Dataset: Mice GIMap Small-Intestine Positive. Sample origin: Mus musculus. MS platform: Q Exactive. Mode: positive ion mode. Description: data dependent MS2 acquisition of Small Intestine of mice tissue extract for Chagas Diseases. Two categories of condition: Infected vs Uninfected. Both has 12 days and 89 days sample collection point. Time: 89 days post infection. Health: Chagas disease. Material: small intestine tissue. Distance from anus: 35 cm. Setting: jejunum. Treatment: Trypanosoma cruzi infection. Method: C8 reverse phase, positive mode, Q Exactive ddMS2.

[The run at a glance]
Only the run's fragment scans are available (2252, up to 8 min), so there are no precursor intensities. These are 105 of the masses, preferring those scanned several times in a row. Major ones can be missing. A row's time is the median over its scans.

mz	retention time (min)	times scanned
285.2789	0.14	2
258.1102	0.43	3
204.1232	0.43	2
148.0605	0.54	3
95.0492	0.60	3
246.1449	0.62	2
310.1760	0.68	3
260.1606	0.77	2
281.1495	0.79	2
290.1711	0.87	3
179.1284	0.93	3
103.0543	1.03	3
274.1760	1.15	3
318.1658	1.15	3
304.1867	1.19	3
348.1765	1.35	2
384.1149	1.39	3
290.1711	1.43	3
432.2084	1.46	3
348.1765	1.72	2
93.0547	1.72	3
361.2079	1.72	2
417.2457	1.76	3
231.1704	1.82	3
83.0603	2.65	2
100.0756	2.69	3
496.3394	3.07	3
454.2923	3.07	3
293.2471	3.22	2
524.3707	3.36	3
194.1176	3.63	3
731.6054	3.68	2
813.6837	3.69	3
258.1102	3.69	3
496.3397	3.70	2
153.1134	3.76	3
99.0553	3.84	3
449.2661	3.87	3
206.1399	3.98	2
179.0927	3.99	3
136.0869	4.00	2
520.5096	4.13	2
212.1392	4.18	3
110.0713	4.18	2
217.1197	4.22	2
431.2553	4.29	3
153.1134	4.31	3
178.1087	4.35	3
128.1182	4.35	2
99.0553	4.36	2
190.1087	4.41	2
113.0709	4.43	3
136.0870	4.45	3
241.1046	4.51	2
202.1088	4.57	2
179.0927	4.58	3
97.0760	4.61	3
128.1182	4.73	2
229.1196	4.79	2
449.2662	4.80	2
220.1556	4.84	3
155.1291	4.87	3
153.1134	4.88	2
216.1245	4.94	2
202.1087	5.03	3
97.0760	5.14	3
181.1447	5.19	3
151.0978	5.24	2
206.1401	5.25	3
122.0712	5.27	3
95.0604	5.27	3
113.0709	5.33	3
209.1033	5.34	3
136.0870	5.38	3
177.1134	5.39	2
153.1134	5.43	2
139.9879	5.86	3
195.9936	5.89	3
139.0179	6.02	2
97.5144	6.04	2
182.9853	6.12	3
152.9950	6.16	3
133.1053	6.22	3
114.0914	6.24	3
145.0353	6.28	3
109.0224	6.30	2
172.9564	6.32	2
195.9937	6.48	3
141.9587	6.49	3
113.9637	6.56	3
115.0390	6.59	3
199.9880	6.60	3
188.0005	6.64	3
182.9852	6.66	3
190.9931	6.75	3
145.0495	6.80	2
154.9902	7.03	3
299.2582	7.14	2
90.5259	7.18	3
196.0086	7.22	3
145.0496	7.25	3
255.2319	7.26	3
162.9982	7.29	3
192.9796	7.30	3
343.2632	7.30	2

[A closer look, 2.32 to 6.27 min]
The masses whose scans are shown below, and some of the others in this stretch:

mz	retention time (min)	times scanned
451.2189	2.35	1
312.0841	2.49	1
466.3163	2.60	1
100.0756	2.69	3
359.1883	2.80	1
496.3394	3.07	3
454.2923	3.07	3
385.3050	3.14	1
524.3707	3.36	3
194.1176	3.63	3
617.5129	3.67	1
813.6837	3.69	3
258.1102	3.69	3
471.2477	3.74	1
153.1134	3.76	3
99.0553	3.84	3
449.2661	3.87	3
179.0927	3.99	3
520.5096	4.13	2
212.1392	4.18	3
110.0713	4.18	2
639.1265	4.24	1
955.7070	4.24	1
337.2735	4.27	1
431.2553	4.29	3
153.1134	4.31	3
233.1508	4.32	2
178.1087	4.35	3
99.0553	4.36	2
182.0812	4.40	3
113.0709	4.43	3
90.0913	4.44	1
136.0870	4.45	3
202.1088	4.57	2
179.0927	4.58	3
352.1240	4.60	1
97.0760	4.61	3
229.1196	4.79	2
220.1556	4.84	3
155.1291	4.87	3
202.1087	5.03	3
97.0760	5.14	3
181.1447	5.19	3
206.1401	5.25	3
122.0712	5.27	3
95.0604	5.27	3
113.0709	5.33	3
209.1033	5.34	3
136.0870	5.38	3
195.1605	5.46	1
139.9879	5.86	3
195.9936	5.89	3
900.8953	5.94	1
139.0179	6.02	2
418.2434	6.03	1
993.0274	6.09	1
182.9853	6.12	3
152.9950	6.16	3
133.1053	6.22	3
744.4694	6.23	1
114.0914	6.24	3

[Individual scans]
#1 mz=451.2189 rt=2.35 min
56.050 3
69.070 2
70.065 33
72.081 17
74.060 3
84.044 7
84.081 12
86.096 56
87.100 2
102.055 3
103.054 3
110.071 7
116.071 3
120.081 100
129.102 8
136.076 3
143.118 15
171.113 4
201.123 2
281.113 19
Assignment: Ion formula probably C21H31N4O7+.
Fragment ions:
  281.113 C13H17N2O5+ (C8H14N2O2 lost)
  171.113 C8H15N2O2+
  143.118 C7H15N2O+
  129.102 C6H13N2O+
  120.081 C8H10N+
  110.071 C5H8N3+
  86.096 C5H12N+
  84.081 C5H10N+
  84.044 C4H6NO+
  72.081 C4H10N+
  70.065 C4H8N+

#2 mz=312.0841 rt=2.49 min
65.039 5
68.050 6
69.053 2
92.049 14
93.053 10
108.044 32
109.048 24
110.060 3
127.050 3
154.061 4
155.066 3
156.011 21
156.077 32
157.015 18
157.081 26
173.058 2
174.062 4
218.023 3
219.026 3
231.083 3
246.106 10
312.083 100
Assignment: Tentatively Sulfadimethoxine, COc1cc(NS(=O)(=O)c2ccc(N)cc2)nc(OC)n1 (C12H14N4O4S, [M+H]+). The selected precursor is its M+1 isotope peak.

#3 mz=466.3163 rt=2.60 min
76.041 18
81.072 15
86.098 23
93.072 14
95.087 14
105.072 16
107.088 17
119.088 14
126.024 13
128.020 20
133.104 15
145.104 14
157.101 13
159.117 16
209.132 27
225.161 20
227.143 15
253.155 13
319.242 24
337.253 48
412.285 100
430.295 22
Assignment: glycocholic acid, CC(CCC(=O)NCC(=O)O)C1CCC2C3C(O)CC4CC(O)CCC4(C)C3CC(O)C12C or a close isomer (C26H43NO6, [M+H]+). Likely class: Steroids and steroid derivatives. This scan alone may not settle the call.
Structure candidates for C26H43NO6 [M+H]+, most likely first:
  glycocholic acid, CC(CCC(=O)NCC(=O)O)C1CCC2C3C(O)CC4CC(O)CCC4(C)C3CC(O)C12C: 0.25
  CC(CCC(=O)NCC(=O)O)C1CCC2C3(O)CCC4CC(O)CCC4(C)C3CC(O)C12C: 0.08
  glycohyocholic acid, CC(CCC(=O)NCC(=O)O)C1CCC2C3C(O)C(O)C4CC(O)CCC4(C)C3CCC12C: 0.03
  something else: 0.64
Fragment ions:
  430.295 C26H40NO4+ (2 H2O lost)
  412.285 C26H38NO3+ (3 H2O lost)
  337.253 C24H33O+
  319.242 C24H31+
  227.143 C16H19O+
  209.132 C16H17+
  159.117 C12H15+
  157.101 C12H13+
  128.020 CH6NO6+

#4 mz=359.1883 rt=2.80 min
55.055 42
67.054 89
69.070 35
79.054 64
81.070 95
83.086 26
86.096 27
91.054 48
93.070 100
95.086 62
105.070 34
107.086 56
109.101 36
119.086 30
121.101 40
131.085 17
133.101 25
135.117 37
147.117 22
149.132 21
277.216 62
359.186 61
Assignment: Formula candidates: C21H28ClN2O+, score 0.37. Low-mass fragments fit 149.132 C11H17+, 147.117 C11H15+, 135.117 C10H15+, 133.101 C10H13+, 131.085 C10H11+, 121.101 C9H13+, 119.086 C9H11+, 109.101 C8H13+, 107.086 C8H11+, 105.070 C8H9+, 95.086 C7H11+, 93.070 C7H9+, 91.054 C7H7+, 86.096 C5H12N+, 83.086 C6H11+, 81.070 C6H9+, 79.054 C6H7+, 69.070 C5H9+, 67.054 C5H7+, 55.055 C4H7+. Commonly read as 91.054 (benzyl or tropylium), 86.096 (leucine or isoleucine immonium), though other structures fit.

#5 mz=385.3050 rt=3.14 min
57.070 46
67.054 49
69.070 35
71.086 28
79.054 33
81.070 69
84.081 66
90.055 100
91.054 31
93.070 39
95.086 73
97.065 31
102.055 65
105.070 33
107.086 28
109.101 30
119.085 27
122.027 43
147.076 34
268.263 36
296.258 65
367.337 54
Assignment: Formula candidates: C21H41N2O4+, score 0.29. Low-mass fragments fit 147.076 C5H11N2O3+, 119.085 C9H11+, 109.101 C8H13+, 107.086 C8H11+, 105.070 C8H9+, 102.055 C4H8NO2+, 97.065 C6H9O+, 95.086 C7H11+, 93.070 C7H9+, 91.054 C7H7+, 90.055 C3H8NO2+, 84.081 C5H10N+, 81.070 C6H9+, 79.054 C6H7+, 71.086 C5H11+, 69.070 C5H9+, 67.054 C5H7+, 57.070 C4H9+. Commonly read as 91.054 (benzyl or tropylium), 84.081 (lysine or pipecolate immonium), though other structures fit.

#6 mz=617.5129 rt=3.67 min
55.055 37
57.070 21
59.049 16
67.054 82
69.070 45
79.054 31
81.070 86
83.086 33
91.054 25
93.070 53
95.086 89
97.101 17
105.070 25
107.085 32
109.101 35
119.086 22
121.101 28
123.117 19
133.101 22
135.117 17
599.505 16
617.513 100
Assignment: Ion formula probably C39H69O5+.
Fragment ions:
  617.513 precursor
  599.505 C39H67O4+ (H2O lost)
  135.117 C10H15+
  133.101 C10H13+
  123.117 C9H15+
  121.101 C9H13+
  119.086 C9H11+
  109.101 C8H13+
  107.085 C8H11+
  105.070 C8H9+
  97.101 C7H13+
  95.086 C7H11+
  93.070 C7H9+
  91.054 C7H7+
  83.086 C6H11+
  81.070 C6H9+
  79.054 C6H7+
  69.070 C5H9+
  67.054 C5H7+
  59.049 C3H7O+
  57.070 C4H9+
  55.055 C4H7+

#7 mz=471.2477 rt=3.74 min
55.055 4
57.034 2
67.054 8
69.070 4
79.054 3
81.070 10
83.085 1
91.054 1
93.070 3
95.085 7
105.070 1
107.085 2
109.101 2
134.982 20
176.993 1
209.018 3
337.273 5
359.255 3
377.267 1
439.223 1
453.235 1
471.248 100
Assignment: [M+Na]+ of C22H41O7P; a weak lead is CCCCCC=CCC=CCCCCCCCC(=O)OCC(O)COP(=O)(O)OC or something close to it.
Fragment ions:
  471.248 precursor
  439.223 C21H37NaO6P+ (CH4O lost)
  377.267 C21H38NaO4+ (CH3O3P lost)
  359.255 C21H36NaO3+ (CH5O4P lost)
  337.273 C21H37O3+ (CH4NaO4P lost)
  209.018 C4H11NaO6P+
  176.993 C3H7NaO5P+
  134.982 CH5NaO4P+
  109.101 C8H13+
  107.085 C8H11+
  105.070 C8H9+
  95.085 C7H11+
  93.070 C7H9+
  91.054 C7H7+
  83.085 C6H11+
  81.070 C6H9+
  79.054 C6H7+
  69.070 C5H9+
  67.054 C5H7+
  57.034 C3H5O+
  55.055 C4H7+

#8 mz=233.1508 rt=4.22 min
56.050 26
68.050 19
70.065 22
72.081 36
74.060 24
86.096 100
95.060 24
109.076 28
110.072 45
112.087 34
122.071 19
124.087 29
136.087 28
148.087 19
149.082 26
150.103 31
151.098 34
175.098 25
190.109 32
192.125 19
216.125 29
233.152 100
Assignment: The ion is C11H17N6+. Another ion of the same compound would help confirm this.
Fragment ions:
  233.152 precursor
  216.125 C11H14N5+ (NH3 lost)
  192.125 C9H14N5+ (C2H3N lost)
  190.109 C9H12N5+ (C2H5N lost)
  175.098 C9H11N4+ (C2H6N2 lost)
  151.098 C7H11N4+ (C4H6N2 lost)
  150.103 C8H12N3+ (C3H5N3 lost)
  149.082 C7H9N4+ (C4H8N2 lost)
  148.087 C8H10N3+ (C3H7N3 lost)
  136.087 C7H10N3+ (C4H7N3 lost)
  124.087 C6H10N3+ (C5H7N3 lost)
  122.071 C6H8N3+ (C5H9N3 lost)
  112.087 C5H10N3+ (C6H7N3 lost)
  110.072 C5H8N3+ (C6H9N3 lost)
  109.076 C6H9N2+ (C5H8N4 lost)
  95.060 C5H7N2+ (C6H10N4 lost)
  86.096 C5H12N+ (C6H5N5 lost)
  72.081 C4H10N+ (C7H7N5 lost)
  70.065 C4H8N+ (C7H9N5 lost)
  68.050 C4H6N+ (C7H11N5 lost)
  56.050 C3H6N+ (C8H11N5 lost)

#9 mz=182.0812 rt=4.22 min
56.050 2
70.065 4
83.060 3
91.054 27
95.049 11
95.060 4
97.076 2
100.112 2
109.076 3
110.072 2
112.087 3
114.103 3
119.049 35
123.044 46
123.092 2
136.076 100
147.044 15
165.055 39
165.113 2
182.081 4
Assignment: The ion is C9H12NO3+.
Fragment ions:
  182.081 precursor
  165.055 C9H9O3+ (NH3 lost)
  147.044 C9H7O2+ (H2O + NH3 lost)
  136.076 C8H10NO+ (CH2O2 lost)
  123.044 C7H7O2+ (C2H5NO lost)
  119.049 C8H7O+ (CH5NO2 lost)
  95.049 C6H7O+ (C3H5NO2 lost)
  91.054 C7H7+ (C2H5NO3 lost)

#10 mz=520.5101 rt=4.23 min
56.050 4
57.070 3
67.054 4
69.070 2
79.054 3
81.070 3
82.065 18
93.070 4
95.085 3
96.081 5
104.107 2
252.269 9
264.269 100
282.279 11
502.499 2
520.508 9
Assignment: The fragments point to ceramide: Cer 18:1;O2/16:0, C34H67NO3, [M+H-H2O]+. Double-bond positions are not determined.
Fragment ions:
  520.508 precursor
  282.279 C18H36NO+
  264.269 C18H34N+
  252.269 C17H34N+
  96.081 C6H10N+
  93.070 C7H9+
  82.065 C5H8N+
  67.054 C5H7+
  56.050 C3H6N+

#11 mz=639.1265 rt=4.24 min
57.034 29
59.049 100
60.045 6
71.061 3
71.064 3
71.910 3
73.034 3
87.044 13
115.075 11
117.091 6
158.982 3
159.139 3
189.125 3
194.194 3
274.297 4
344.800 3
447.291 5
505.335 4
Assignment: Low-mass fragments fit 117.091 C6H13O2+, 115.075 C6H11O2+, 87.044 C4H7O2+, 60.045 C2H6NO+, 59.049 C3H7O+, 57.034 C3H5O+.

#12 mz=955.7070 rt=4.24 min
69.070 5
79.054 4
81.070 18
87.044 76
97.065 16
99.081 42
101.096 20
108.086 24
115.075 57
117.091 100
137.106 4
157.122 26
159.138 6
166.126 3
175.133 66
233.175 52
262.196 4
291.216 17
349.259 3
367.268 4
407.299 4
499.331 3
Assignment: Low-mass fragments fit 157.122 C9H17O2+, 117.091 C6H13O2+, 115.075 C6H11O2+, 101.096 C6H13O+, 99.081 C6H11O+, 97.065 C6H9O+, 87.044 C4H7O2+, 81.070 C6H9+.

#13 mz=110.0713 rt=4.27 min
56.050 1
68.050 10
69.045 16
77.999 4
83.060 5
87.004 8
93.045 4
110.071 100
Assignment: The ion is C5H8N3+.
Fragment ions:
  110.071 precursor
  93.045 C5H5N2+ (NH3 lost)
  83.060 C4H7N2+ (HCN lost)
  69.045 C3H5N2+ (C2H3N lost)
  68.050 C4H6N+ (CH2N2 lost)
  56.050 C3H6N+ (C2H2N2 lost)

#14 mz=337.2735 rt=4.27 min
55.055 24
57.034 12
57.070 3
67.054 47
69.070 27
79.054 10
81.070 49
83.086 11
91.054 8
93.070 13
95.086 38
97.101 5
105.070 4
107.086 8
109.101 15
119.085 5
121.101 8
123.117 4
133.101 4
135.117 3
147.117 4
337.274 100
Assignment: The ion is C21H37O3+.
Fragment ions:
  337.274 precursor
  147.117 C11H15+ (C10H22O3 lost)
  135.117 C10H15+
  133.101 C10H13+
  123.117 C9H15+
  121.101 C9H13+
  119.085 C9H11+
  109.101 C8H13+
  107.086 C8H11+
  105.070 C8H9+
  97.101 C7H13+
  95.086 C7H11+
  93.070 C7H9+
  91.054 C7H7+
  83.086 C6H11+
  81.070 C6H9+
  79.054 C6H7+
  69.070 C5H9+
  67.054 C5H7+
  57.070 C4H9+
  57.034 C3H5O+
  55.055 C4H7+

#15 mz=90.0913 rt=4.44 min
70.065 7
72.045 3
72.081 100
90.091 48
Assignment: [M+H]+ of C4H11NO; a weak lead is Dimethylethanolamine, CN(C)CCO or something close to it.
Structure candidates for C4H11NO [M+H]+, most likely first:
  Dimethylethanolamine, CN(C)CCO: 0.47
  something else: 0.53
Fragment ions:
  90.091 precursor
  72.081 C4H10N+ (H2O lost)

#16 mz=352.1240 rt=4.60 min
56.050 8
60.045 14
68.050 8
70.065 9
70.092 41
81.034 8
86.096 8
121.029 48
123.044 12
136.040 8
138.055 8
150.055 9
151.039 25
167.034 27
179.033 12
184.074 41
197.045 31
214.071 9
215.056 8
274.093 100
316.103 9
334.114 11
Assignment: Mass differences fit H2O to 334.114. Low-mass fragments fit 138.055 C7H8NO2+, 123.044 C7H7O2+, 86.096 C5H12N+, 81.034 C5H5O+, 70.065 C4H8N+, 68.050 C4H6N+, 60.045 C2H6NO+, 56.050 C3H6N+.

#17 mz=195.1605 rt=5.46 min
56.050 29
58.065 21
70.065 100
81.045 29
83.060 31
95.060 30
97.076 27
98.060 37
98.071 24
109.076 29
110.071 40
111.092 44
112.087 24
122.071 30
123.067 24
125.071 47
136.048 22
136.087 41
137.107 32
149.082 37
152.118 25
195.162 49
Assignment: Ion formula probably C10H19N4+. This scan alone may not settle the call.
Fragment ions:
  195.162 precursor
  152.118 C8H14N3+ (C2H5N lost)
  137.107 C8H13N2+ (C2H6N2 lost)
  136.087 C7H10N3+ (C3H9N lost)
  123.067 C5H7N4+ (C5H12 lost)
  122.071 C6H8N3+ (C4H11N lost)
  112.087 C5H10N3+ (C5H9N lost)
  111.092 C6H11N2+ (C4H8N2 lost)
  110.071 C5H8N3+ (C5H11N lost)
  109.076 C6H9N2+ (C4H10N2 lost)
  98.071 C4H8N3+ (C6H11N lost)
  97.076 C5H9N2+ (C5H10N2 lost)
  95.060 C5H7N2+ (C5H12N2 lost)
  83.060 C4H7N2+ (C6H12N2 lost)
  81.045 C4H5N2+ (C6H14N2 lost)
  70.065 C4H8N+ (C6H11N3 lost)
  58.065 C3H8N+ (C7H11N3 lost)
  56.050 C3H6N+ (C7H13N3 lost)

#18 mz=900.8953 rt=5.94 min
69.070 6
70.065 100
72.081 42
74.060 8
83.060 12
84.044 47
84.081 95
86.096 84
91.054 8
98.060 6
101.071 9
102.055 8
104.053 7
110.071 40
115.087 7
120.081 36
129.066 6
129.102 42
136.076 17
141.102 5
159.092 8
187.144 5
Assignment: Low-mass fragments fit 159.092 C10H11N2+, 141.102 C7H13N2O+, 136.076 C8H10NO+, 129.102 C6H13N2O+, 129.066 C5H9N2O2+, 120.081 C8H10N+, 115.087 C5H11N2O+, 110.071 C5H8N3+, 102.055 C4H8NO2+, 101.071 C4H9N2O+, 98.060 C5H8NO+, 91.054 C7H7+, 86.096 C5H12N+, 84.081 C5H10N+, 84.044 C4H6NO+, 83.060 C4H7N2+, 74.060 C3H8NO+, 72.081 C4H10N+, 70.065 C4H8N+, 69.070 C5H9+. Commonly read as 136.076 (tyrosine immonium), 120.081 (phenylalanine immonium), 110.071 (histidine immonium), though other structures fit.

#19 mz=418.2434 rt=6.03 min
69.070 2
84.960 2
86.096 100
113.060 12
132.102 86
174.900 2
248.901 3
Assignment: Ion formula probably C20H36NO8+.
Fragment ions:
  132.102 C6H14NO2+
  113.060 C6H9O2+
  86.096 C5H12N+

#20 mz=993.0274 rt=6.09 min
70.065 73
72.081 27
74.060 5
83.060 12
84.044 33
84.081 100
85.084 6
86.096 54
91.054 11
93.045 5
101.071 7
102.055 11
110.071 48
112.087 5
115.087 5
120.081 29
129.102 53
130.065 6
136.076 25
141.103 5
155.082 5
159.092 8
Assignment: Low-mass fragments fit 159.092 C10H11N2+, 136.076 C8H10NO+, 130.065 C9H8N+, 129.102 C6H13N2O+, 120.081 C8H10N+, 115.087 C5H11N2O+, 110.071 C5H8N3+, 102.055 C4H8NO2+, 101.071 C4H9N2O+, 93.045 C5H5N2+, 91.054 C7H7+, 86.096 C5H12N+, 84.081 C5H10N+, 84.044 C4H6NO+, 83.060 C4H7N2+, 74.060 C3H8NO+, 72.081 C4H10N+, 70.065 C4H8N+. Commonly read as 136.076 (tyrosine immonium), 120.081 (phenylalanine immonium), 110.071 (histidine immonium), though other structures fit.

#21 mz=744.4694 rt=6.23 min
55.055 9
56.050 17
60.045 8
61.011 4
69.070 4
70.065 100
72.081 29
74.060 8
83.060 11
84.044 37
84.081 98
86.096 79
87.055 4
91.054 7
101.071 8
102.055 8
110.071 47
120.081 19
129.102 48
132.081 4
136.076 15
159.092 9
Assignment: Low-mass fragments fit 159.092 C10H11N2+, 136.076 C8H10NO+, 129.102 C6H13N2O+, 120.081 C8H10N+, 110.071 C5H8N3+, 102.055 C4H8NO2+, 101.071 C4H9N2O+, 91.054 C7H7+, 86.096 C5H12N+, 84.081 C5H10N+, 84.044 C4H6NO+, 83.060 C4H7N2+, 74.060 C3H8NO+, 72.081 C4H10N+, 70.065 C4H8N+, 60.045 C2H6NO+, 56.050 C3H6N+, 55.055 C4H7+. Commonly read as 136.076 (tyrosine immonium), 120.081 (phenylalanine immonium), 110.071 (histidine immonium), though other structures fit.

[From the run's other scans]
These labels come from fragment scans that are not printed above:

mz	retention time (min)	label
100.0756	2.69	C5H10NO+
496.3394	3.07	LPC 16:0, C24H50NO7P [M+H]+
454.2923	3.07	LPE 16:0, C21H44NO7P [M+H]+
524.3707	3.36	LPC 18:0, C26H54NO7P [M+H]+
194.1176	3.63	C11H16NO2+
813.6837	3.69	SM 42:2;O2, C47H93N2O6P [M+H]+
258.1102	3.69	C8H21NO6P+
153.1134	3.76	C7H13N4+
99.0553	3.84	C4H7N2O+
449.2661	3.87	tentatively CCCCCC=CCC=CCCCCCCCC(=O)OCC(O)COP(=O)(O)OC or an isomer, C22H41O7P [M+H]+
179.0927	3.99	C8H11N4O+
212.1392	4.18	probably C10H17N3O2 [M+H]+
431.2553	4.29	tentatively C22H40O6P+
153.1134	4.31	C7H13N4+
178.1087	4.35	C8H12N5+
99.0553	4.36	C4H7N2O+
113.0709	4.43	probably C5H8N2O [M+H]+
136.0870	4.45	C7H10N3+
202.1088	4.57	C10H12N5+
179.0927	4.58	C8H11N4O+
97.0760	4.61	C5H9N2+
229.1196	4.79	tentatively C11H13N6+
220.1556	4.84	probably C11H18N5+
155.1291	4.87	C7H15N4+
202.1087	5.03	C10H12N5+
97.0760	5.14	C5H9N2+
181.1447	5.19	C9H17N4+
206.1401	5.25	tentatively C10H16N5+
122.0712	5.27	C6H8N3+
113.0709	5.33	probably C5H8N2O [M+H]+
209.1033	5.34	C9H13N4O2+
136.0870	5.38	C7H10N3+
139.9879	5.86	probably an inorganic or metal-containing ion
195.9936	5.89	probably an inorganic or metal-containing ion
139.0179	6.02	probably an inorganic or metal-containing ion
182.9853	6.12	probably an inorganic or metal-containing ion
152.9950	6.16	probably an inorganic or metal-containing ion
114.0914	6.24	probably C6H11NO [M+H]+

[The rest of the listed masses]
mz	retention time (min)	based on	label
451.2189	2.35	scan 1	tentatively C21H31N4O7+
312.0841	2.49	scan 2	perhaps an isotope peak of C12H15N4O4S+
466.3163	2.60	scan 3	likely glycocholic acid or an isomer, C26H43NO6 [M+H]+
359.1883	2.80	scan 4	unlabelled
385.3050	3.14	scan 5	unlabelled
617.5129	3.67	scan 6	tentatively C39H69O5+
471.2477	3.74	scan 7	tentatively CCCCCC=CCC=CCCCCCCCC(=O)OCC(O)COP(=O)(O)OC or an isomer, C22H41O7P [M+Na]+
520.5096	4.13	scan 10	Cer 18:1;O2/16:0, C34H67NO3 [M+H-H2O]+
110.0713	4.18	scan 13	C5H8N3+
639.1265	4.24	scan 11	unlabelled
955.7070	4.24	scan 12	unlabelled
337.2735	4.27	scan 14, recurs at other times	C21H37O3+ (perhaps background, or a peak's tail)
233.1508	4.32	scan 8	probably C11H17N6+
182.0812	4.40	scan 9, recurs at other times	C9H12NO3+ (perhaps background, or a peak's tail)
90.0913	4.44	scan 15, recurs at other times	tentatively Dimethylethanolamine or an isomer, C4H11NO [M+H]+ (perhaps background, or a peak's tail)
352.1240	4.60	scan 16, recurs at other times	unlabelled (perhaps background, or a peak's tail)
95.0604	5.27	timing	probably [M+H-H2O]+ of the molecule that gives 113.0709 (C5H8N2O)
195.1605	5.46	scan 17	tentatively C10H19N4+
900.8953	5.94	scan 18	unlabelled
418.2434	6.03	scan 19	tentatively C20H36NO8+
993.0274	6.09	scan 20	unlabelled
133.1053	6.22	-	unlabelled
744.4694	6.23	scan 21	unlabelled

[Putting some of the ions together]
- At 5.33 min, 2 masses probably come from one molecule, C5H8N2O: 113.0709 [M+H]+ and 95.0604 [M+H-H2O]+.